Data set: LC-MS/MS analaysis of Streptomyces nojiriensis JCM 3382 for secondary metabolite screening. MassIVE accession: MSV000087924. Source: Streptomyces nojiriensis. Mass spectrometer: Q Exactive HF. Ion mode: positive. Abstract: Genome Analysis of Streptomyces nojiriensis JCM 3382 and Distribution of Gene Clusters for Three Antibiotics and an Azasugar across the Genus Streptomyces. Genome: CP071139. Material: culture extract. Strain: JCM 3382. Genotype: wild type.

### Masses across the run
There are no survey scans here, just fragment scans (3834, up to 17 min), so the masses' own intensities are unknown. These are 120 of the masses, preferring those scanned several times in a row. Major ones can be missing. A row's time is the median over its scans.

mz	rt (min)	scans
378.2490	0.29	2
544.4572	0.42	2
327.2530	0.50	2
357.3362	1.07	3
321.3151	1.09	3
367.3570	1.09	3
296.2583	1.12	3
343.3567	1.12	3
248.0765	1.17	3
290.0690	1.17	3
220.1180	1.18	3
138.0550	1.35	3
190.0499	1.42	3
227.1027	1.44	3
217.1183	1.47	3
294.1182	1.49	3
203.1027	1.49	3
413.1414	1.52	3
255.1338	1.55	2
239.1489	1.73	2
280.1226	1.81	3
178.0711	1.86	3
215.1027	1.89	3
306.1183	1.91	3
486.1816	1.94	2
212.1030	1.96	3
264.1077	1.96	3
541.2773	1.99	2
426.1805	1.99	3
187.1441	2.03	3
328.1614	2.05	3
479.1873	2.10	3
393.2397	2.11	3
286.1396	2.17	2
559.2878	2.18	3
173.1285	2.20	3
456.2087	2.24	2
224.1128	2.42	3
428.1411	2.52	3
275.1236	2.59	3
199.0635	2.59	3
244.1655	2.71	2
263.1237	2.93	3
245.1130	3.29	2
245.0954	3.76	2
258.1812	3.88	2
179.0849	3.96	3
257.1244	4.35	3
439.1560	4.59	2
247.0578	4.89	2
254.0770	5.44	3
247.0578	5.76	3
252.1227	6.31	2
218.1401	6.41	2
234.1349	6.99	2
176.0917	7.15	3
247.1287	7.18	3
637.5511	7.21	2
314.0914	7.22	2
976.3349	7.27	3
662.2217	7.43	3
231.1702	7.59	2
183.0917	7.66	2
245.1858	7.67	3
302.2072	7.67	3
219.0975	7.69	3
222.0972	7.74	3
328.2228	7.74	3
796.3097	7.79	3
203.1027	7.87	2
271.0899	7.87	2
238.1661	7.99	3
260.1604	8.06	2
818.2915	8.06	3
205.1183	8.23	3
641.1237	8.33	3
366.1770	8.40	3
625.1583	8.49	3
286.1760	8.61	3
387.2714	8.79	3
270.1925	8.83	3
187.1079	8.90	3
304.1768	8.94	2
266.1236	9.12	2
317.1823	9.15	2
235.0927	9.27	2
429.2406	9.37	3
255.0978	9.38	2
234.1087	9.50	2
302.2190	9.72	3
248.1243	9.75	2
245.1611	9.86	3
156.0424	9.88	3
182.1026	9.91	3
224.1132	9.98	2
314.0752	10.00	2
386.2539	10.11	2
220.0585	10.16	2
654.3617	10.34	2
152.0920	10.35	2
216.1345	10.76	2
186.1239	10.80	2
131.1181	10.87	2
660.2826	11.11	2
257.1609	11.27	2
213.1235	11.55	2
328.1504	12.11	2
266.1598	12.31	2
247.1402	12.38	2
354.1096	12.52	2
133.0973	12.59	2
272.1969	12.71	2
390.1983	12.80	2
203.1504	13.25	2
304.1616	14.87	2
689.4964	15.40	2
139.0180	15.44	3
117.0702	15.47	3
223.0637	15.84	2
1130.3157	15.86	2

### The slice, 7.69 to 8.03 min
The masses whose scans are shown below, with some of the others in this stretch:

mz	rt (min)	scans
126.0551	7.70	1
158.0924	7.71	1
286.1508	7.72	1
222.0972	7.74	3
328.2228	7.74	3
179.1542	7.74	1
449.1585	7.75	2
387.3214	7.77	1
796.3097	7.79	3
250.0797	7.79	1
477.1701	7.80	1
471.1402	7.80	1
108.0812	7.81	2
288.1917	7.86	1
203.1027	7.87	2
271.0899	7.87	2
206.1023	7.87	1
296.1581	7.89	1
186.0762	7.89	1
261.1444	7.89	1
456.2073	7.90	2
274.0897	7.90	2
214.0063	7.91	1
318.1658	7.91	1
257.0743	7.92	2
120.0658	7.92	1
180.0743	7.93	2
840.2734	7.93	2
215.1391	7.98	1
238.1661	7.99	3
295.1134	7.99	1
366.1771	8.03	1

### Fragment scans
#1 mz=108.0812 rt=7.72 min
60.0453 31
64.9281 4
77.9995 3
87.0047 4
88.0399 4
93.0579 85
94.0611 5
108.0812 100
Likely formula C7H9N ([M+H]+, ion C7H10N+).
Structure candidates for C7H9N [M+H]+, most likely first: N-Methylaniline, CNc1ccccc1 0.12 | 4-ethylpyridine, CCc1ccncc1 0.06 | o-Toluidine, Cc1ccccc1N 0.06 | 3-ethylpyridine, CCc1cccnc1 0.05 | something else 0.71
Fragment ions: 93.0579: C6H7N+•

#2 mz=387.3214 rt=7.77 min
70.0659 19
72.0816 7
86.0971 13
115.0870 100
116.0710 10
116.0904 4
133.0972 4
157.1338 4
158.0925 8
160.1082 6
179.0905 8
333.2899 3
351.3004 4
Formula candidates: C21H43N2O4+ 0.91. The first would be C21H42N2O4 as [M+H]+. Assuming C21H43N2O4+: fragment formulas: 133.0972 C5H13N2O2+, 116.0710 C5H10NO2+, 115.0870 C5H11N2O+, 86.0971 C5H12N+, 72.0816 C4H10N+, 70.0659 C4H8N+.

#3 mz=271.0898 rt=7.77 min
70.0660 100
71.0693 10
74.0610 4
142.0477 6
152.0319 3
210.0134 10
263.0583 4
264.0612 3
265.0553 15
The ion is C9H16N2NaO6+. Another ion of the same compound would help confirm this.
Fragment ions: 142.0477: C4H9NNaO3+ | 74.0610: C3H8NO+ | 70.0660: C4H8N+

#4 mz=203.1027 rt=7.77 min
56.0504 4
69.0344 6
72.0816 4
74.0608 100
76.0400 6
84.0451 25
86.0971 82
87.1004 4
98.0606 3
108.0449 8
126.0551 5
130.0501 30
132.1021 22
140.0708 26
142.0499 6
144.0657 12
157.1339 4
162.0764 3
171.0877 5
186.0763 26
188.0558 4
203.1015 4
Likely formula C8H14N2O4 ([M+H]+, ion C8H15N2O4+). Likely class: Carboxylic acids and derivatives.
Structure candidates for C8H14N2O4 [M+H]+, most likely first: 2-amino-5-oxo-5-(2-oxopropylamino)pentanoic acid, CC(=O)CNC(=O)CCC(N)C(=O)O 0.30 | Coprine, NC(CCC(=O)NC1(O)CC1)C(=O)O 0.09 | something else 0.61
Fragment ions: 203.1015: C8H15N2O4+ precursor | 186.0763: C8H12NO4+ | 144.0657: C6H10NO3+ | 142.0499: C6H8NO3+ | 140.0708: C7H10NO2+ | 132.1021: C6H14NO2+ | 130.0501: C5H8NO3+ | 126.0551: C6H8NO2+ | 108.0449: C6H6NO+ | 86.0971: C5H12N+ | 84.0451: C4H6NO+ | 76.0400: C2H6NO2+ | 74.0608: C3H8NO+ | 72.0816: C4H10N+ | 69.0344: C4H5O+ | 56.0504: C3H6N+

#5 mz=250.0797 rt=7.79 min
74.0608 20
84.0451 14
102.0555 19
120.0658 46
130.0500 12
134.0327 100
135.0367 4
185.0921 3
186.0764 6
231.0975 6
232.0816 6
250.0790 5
Low-mass fragments fit 130.0500 C5H8NO3+, 120.0658 C4H10NO3+, 102.0555 C4H8NO2+, 84.0451 C4H6NO+.

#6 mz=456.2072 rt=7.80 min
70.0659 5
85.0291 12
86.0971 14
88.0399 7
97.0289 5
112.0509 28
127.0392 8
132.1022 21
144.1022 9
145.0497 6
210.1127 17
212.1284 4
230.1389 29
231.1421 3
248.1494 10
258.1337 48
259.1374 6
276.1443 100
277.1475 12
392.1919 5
Likely formula C18H33NO12 ([M+H]+, ion C18H34NO12+).
Structure candidates for C18H33NO12 [M+H]+, most likely first: CC(C)CC(NCC1(O)OCC(O)C(OC2OC(CO)C(O)C(O)C2O)C1O)C(=O)O 0.23 | CC(C)CC(NCC1(O)OC(CO)C(OC2OC(CO)C(O)C(O)C2O)C1O)C(=O)O 0.13 | something else 0.64
Fragment ions: 392.1919: C17H30NO9+ | 276.1443: C12H22NO6+ | 258.1337: C12H20NO5+ | 248.1494: C11H22NO5+ | 230.1389: C11H20NO4+ | 212.1284: C11H18NO3+ | 210.1127: C11H16NO3+ | 145.0497: C6H9O4+ | 144.1022: C7H14NO2+ | 132.1022: C6H14NO2+ | 127.0392: C6H7O3+ | 97.0289: C5H5O2+ | 88.0399: C3H6NO2+ | 86.0971: C5H12N+ | 85.0291: C4H5O2+ | 70.0659: C4H8N+

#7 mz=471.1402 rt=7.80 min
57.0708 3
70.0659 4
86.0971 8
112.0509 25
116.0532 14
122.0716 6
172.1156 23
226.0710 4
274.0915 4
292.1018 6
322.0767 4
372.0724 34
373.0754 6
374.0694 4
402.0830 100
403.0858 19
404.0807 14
Likely formula C21H25ClN4O5 ([M+Na]+, ion C21H25ClN4NaO5+). Another ion of the same compound would help confirm this.
Fragment ions: 402.0830: C17H18ClN3NaO5+ | 372.0724: C16H16ClN3NaO4+ | 226.0710: C10H12NO5+ | 122.0716: C6H8N3+ | 112.0509: C4H6N3O+ | 86.0971: C5H12N+ | 70.0659: C4H8N+

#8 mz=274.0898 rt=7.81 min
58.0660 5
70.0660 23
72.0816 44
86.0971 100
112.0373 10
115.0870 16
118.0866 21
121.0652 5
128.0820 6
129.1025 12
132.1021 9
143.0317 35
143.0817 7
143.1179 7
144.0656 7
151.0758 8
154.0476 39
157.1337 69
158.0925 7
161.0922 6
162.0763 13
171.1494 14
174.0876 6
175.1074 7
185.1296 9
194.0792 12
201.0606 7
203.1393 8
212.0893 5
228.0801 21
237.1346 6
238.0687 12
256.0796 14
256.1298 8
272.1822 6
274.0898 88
Likely CC(NC(C=O)C(O)C(O)C(O)CO)C(=O)O or a close isomer (C9H17NO7, [M+Na]+).
Structure candidates for C9H17NO7 [M+Na]+, most likely first: CC(NC(C=O)C(O)C(O)C(O)CO)C(=O)O 0.33 | CC(NC1C(O)OC(CO)C(O)C1O)C(=O)O (in silico) 0.03 | something else 0.64
Fragment ions: 274.0898: C9H17NNaO7+ precursor | 256.0796: C9H15NNaO6+ | 212.0893: C8H15NNaO4+ | 194.0792: C8H13NNaO3+ | 162.0763: C6H12NO4+ | 154.0476: C5H9NNaO3+ | 144.0656: C6H10NO3+ | 143.0317: C4H8NaO4+ | 132.1021: C6H14NO2+ | 121.0652: C8H9O+ | 118.0866: C5H12NO2+ | 112.0373: C3H7NNaO2+ | 86.0971: C5H12N+ | 72.0816: C4H10N+ | 70.0660: C4H8N+ | 58.0660: C3H8N+

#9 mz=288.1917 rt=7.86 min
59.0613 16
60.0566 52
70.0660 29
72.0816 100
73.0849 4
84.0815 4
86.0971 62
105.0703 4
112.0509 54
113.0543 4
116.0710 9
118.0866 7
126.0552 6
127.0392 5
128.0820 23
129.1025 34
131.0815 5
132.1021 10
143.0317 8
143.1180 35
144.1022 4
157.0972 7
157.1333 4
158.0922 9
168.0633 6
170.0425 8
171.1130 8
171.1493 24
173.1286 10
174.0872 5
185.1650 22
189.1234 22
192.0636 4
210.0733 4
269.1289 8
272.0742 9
Likely formula C13H25N3O4 ([M+H]+, ion C13H26N3O4+).
Structure candidates for C13H25N3O4 [M+H]+, most likely first: Gly-Ile-Val, CCC(C)C(NC(=O)CN)C(=O)NC(C(=O)O)C(C)C 0.06 | Val-Gly-Ile, CCC(C)C(NC(=O)CNC(=O)C(N)C(C)C)C(=O)O 0.06 | Gly-Val-Ile, CCC(C)C(NC(=O)C(NC(=O)CN)C(C)C)C(=O)O 0.06 | Val-Ala-Val, CC(NC(=O)C(N)C(C)C)C(=O)NC(C(=O)O)C(C)C 0.05 | something else 0.77
Fragment ions: 189.1234: C8H17N2O3+ | 185.1650: C10H21N2O+ | 174.0872: C6H12N3O3+ | 173.1286: C8H17N2O2+ | 171.1493: C9H19N2O+ | 171.1130: C8H15N2O2+ | 158.0922: C6H12N3O2+ | 157.0972: C7H13N2O2+ | 143.1180: C7H15N2O+ | 132.1021: C6H14NO2+ | 131.0815: C5H11N2O2+ | 129.1025: C6H13N2O+ | 128.0820: C5H10N3O+ | 127.0392: C6H7O3+ | 126.0552: C6H8NO2+ | 118.0866: C5H12NO2+ | 116.0710: C5H10NO2+ | 112.0509: C4H6N3O+ | 105.0703: C8H9+ | 86.0971: C5H12N+ | 84.0815: C5H10N+ | 72.0816: C4H10N+ | 70.0660: C4H8N+ | 59.0613: C2H7N2+

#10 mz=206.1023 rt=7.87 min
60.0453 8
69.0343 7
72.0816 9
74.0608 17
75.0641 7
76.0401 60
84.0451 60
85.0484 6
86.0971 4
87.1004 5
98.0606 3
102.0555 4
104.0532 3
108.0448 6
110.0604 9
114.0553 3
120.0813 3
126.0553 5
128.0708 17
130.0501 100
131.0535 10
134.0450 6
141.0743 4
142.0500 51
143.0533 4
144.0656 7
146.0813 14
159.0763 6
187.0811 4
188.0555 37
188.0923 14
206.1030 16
Likely formula C8H15NO5 ([M+H]+, ion C8H16NO5+).
Fragment ions: 206.1030: C8H16NO5+ precursor | 188.0923: C8H14NO4+ | 146.0813: C6H12NO3+ | 144.0656: C6H10NO3+ | 142.0500: C6H8NO3+ | 134.0450: C4H8NO4+ | 130.0501: C5H8NO3+ | 128.0708: C6H10NO2+ | 126.0553: C6H8NO2+ | 110.0604: C6H8NO+ | 108.0448: C6H6NO+ | 86.0971: C5H12N+ | 84.0451: C4H6NO+ | 76.0401: C2H6NO2+ | 74.0608: C3H8NO+ | 72.0816: C4H10N+ | 69.0343: C4H5O+ | 60.0453: C2H6NO+

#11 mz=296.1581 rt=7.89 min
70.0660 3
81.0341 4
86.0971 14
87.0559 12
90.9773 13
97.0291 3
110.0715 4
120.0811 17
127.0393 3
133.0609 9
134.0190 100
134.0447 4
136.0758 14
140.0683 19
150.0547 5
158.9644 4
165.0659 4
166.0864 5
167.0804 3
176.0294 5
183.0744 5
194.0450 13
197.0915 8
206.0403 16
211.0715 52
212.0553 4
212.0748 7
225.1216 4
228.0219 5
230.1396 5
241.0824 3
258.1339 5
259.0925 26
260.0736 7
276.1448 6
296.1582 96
Low-mass fragments fit 87.0559 C3H7N2O+, 86.0971 C5H12N+.

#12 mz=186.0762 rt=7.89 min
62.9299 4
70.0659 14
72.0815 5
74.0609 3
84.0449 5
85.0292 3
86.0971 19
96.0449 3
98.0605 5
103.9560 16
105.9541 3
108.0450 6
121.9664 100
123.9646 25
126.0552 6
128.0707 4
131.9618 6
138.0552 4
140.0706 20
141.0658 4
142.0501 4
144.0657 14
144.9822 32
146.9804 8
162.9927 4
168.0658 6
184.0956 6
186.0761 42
Tentative composition C8H12NO4+. Some main peaks are unassigned, so the spectrum may be mixed.

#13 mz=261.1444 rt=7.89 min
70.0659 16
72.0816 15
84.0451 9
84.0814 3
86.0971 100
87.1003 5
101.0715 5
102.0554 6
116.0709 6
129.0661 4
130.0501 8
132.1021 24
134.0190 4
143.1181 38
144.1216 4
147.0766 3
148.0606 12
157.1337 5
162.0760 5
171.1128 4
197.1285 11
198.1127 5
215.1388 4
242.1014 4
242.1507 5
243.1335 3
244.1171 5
Likely gamma-Glutamylleucine, CC(C)CC(NC(=O)CCC(N)C(=O)O)C(=O)O or a close isomer (C11H20N2O5, [M+H]+). Likely class: Carboxylic acids and derivatives.
Structure candidates for C11H20N2O5 [M+H]+, most likely first: gamma-Glutamylleucine, CC(C)CC(NC(=O)CCC(N)C(=O)O)C(=O)O 0.17 | gamma-Glu-Ile, CCC(C)C(NC(=O)CCC(N)C(=O)O)C(=O)O 0.17 | something else 0.66
Fragment ions: 215.1388: C10H19N2O3+ | 198.1127: C10H16NO3+ | 197.1285: C10H17N2O2+ | 171.1128: C8H15N2O2+ | 162.0760: C6H12NO4+ | 157.1337: C8H17N2O+ | 148.0606: C5H10NO4+ | 143.1181: C7H15N2O+ | 132.1021: C6H14NO2+ | 130.0501: C5H8NO3+ | 129.0661: C5H9N2O2+ | 116.0709: C5H10NO2+ | 102.0554: C4H8NO2+ | 101.0715: C4H9N2O+ | 86.0971: C5H12N+ | 84.0451: C4H6NO+ | 72.0816: C4H10N+ | 70.0659: C4H8N+

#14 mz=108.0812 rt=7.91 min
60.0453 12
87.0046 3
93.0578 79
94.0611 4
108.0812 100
Likely formula C7H9N ([M+H]+, ion C7H10N+).
Structure candidates for C7H9N [M+H]+, most likely first: N-Methylaniline, CNc1ccccc1 0.12 | 4-ethylpyridine, CCc1ccncc1 0.06 | o-Toluidine, Cc1ccccc1N 0.06 | 3-ethylpyridine, CCc1cccnc1 0.05 | something else 0.71
Fragment ions: 108.0812: C7H10N+ precursor | 93.0578: C6H7N+•

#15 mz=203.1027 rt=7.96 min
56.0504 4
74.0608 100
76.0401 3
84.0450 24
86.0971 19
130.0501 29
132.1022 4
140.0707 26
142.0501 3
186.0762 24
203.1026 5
Likely formula C8H14N2O4 ([M+H]+, ion C8H15N2O4+). Likely class: Carboxylic acids and derivatives.
Structure candidates for C8H14N2O4 [M+H]+, most likely first: 2-amino-5-oxo-5-(2-oxopropylamino)pentanoic acid, CC(=O)CNC(=O)CCC(N)C(=O)O 0.32 | Coprine, NC(CCC(=O)NC1(O)CC1)C(=O)O 0.09 | something else 0.59
Fragment ions: 203.1026: C8H15N2O4+ precursor | 186.0762: C8H12NO4+ | 140.0707: C7H10NO2+ | 132.1022: C6H14NO2+ | 130.0501: C5H8NO3+ | 86.0971: C5H12N+ | 84.0450: C4H6NO+ | 74.0608: C3H8NO+

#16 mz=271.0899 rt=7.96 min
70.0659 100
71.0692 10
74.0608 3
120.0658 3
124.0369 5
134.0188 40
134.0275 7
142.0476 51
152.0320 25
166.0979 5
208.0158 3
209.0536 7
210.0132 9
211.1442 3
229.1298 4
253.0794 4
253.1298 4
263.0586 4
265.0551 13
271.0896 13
The ion is C9H16N2NaO6+. Another ion of the same compound would help confirm this.
Fragment ions: 271.0896: C9H16N2NaO6+ precursor | 209.0536: C7H10N2NaO4+ | 152.0320: C5H7NNaO3+ | 142.0476: C4H9NNaO3+ | 124.0369: C4H7NNaO2+ | 70.0659: C4H8N+

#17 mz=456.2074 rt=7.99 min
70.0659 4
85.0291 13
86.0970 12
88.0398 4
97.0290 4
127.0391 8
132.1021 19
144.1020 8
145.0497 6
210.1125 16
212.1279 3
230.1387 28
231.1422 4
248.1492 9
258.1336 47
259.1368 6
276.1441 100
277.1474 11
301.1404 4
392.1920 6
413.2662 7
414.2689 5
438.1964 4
Likely formula C18H33NO12 ([M+H]+, ion C18H34NO12+).
Structure candidates for C18H33NO12 [M+H]+, most likely first: CC(C)CC(NCC1(O)OCC(O)C(OC2OC(CO)C(O)C(O)C2O)C1O)C(=O)O 0.23 | CC(C)CC(NCC1(O)OC(CO)C(OC2OC(CO)C(O)C(O)C2O)C1O)C(=O)O 0.13 | something else 0.64
Fragment ions: 392.1920: C17H30NO9+ | 276.1441: C12H22NO6+ | 258.1336: C12H20NO5+ | 248.1492: C11H22NO5+ | 230.1387: C11H20NO4+ | 210.1125: C11H16NO3+ | 145.0497: C6H9O4+ | 144.1020: C7H14NO2+ | 132.1021: C6H14NO2+ | 127.0391: C6H7O3+ | 97.0290: C5H5O2+ | 88.0398: C3H6NO2+ | 86.0970: C5H12N+ | 85.0291: C4H5O2+ | 70.0659: C4H8N+

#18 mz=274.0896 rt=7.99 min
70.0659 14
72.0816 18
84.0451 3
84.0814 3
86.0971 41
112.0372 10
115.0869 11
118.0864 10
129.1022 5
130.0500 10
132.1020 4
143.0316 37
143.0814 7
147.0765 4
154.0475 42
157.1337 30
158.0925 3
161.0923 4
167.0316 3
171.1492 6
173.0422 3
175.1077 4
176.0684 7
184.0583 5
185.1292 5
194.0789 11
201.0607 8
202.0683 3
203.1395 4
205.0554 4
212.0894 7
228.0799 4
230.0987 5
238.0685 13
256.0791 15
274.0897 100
Likely CC(NC(C=O)C(O)C(O)C(O)CO)C(=O)O or a close isomer (C9H17NO7, [M+Na]+).
Structure candidates for C9H17NO7 [M+Na]+, most likely first: CC(NC(C=O)C(O)C(O)C(O)CO)C(=O)O 0.33 | CC(NC1C(O)OC(CO)C(O)C1O)C(=O)O (in silico) 0.03 | something else 0.64
Fragment ions: 274.0897: C9H17NNaO7+ precursor | 256.0791: C9H15NNaO6+ | 212.0894: C8H15NNaO4+ | 202.0683: C6H13NNaO5+ | 194.0789: C8H13NNaO3+ | 184.0583: C6H11NNaO4+ | 173.0422: C5H10NaO5+ | 167.0316: C6H8NaO4+ | 154.0475: C5H9NNaO3+ | 143.0316: C4H8NaO4+ | 132.1020: C6H14NO2+ | 130.0500: C5H8NO3+ | 118.0864: C5H12NO2+ | 112.0372: C3H7NNaO2+ | 86.0971: C5H12N+ | 84.0814: C5H10N+ | 84.0451: C4H6NO+ | 72.0816: C4H10N+ | 70.0659: C4H8N+

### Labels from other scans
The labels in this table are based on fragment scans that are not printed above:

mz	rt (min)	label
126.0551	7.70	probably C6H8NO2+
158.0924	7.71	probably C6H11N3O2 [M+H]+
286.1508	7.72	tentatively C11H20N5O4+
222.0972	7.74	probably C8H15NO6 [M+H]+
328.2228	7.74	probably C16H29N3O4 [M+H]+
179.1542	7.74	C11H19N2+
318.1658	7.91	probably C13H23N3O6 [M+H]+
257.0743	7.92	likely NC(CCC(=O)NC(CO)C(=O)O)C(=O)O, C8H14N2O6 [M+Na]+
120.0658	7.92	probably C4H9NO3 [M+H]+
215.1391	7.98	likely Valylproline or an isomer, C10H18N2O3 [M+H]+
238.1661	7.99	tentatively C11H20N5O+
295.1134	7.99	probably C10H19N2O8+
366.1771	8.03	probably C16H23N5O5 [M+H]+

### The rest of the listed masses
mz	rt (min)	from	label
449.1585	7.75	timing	probably [M+H]+ of the molecule that gives 471.1402 (C21H25ClN4O5)
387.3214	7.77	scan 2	unlabelled
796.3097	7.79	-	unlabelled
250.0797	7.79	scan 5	unlabelled
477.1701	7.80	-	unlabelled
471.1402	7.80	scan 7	probably C21H25ClN4O5 [M+Na]+
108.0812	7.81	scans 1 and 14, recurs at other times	probably C7H9N [M+H]+ (perhaps background, or a peak's tail)
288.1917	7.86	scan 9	probably C13H25N3O4 [M+H]+
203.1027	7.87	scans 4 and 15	probably C8H14N2O4 [M+H]+
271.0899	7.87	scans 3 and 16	probably C9H16N2NaO6+
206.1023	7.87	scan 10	probably C8H15NO5 [M+H]+
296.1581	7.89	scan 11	unlabelled
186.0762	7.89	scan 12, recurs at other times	tentatively C8H12NO4+ (the spectrum may be mixed) (perhaps background, or a peak's tail)
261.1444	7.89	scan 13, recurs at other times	likely gamma-Glutamylleucine or an isomer, C11H20N2O5 [M+H]+ (perhaps background, or a peak's tail)
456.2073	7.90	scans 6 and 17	probably C18H33NO12 [M+H]+
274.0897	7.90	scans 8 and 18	likely CC(NC(C=O)C(O)C(O)C(O)CO)C(=O)O or an isomer, C9H17NO7 [M+Na]+
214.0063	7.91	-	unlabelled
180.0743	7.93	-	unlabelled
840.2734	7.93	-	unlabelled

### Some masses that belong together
- At 7.80 min, 2 masses probably come from one molecule, C21H25ClN4O5: 471.1402 [M+Na]+ and 449.1585 [M+H]+.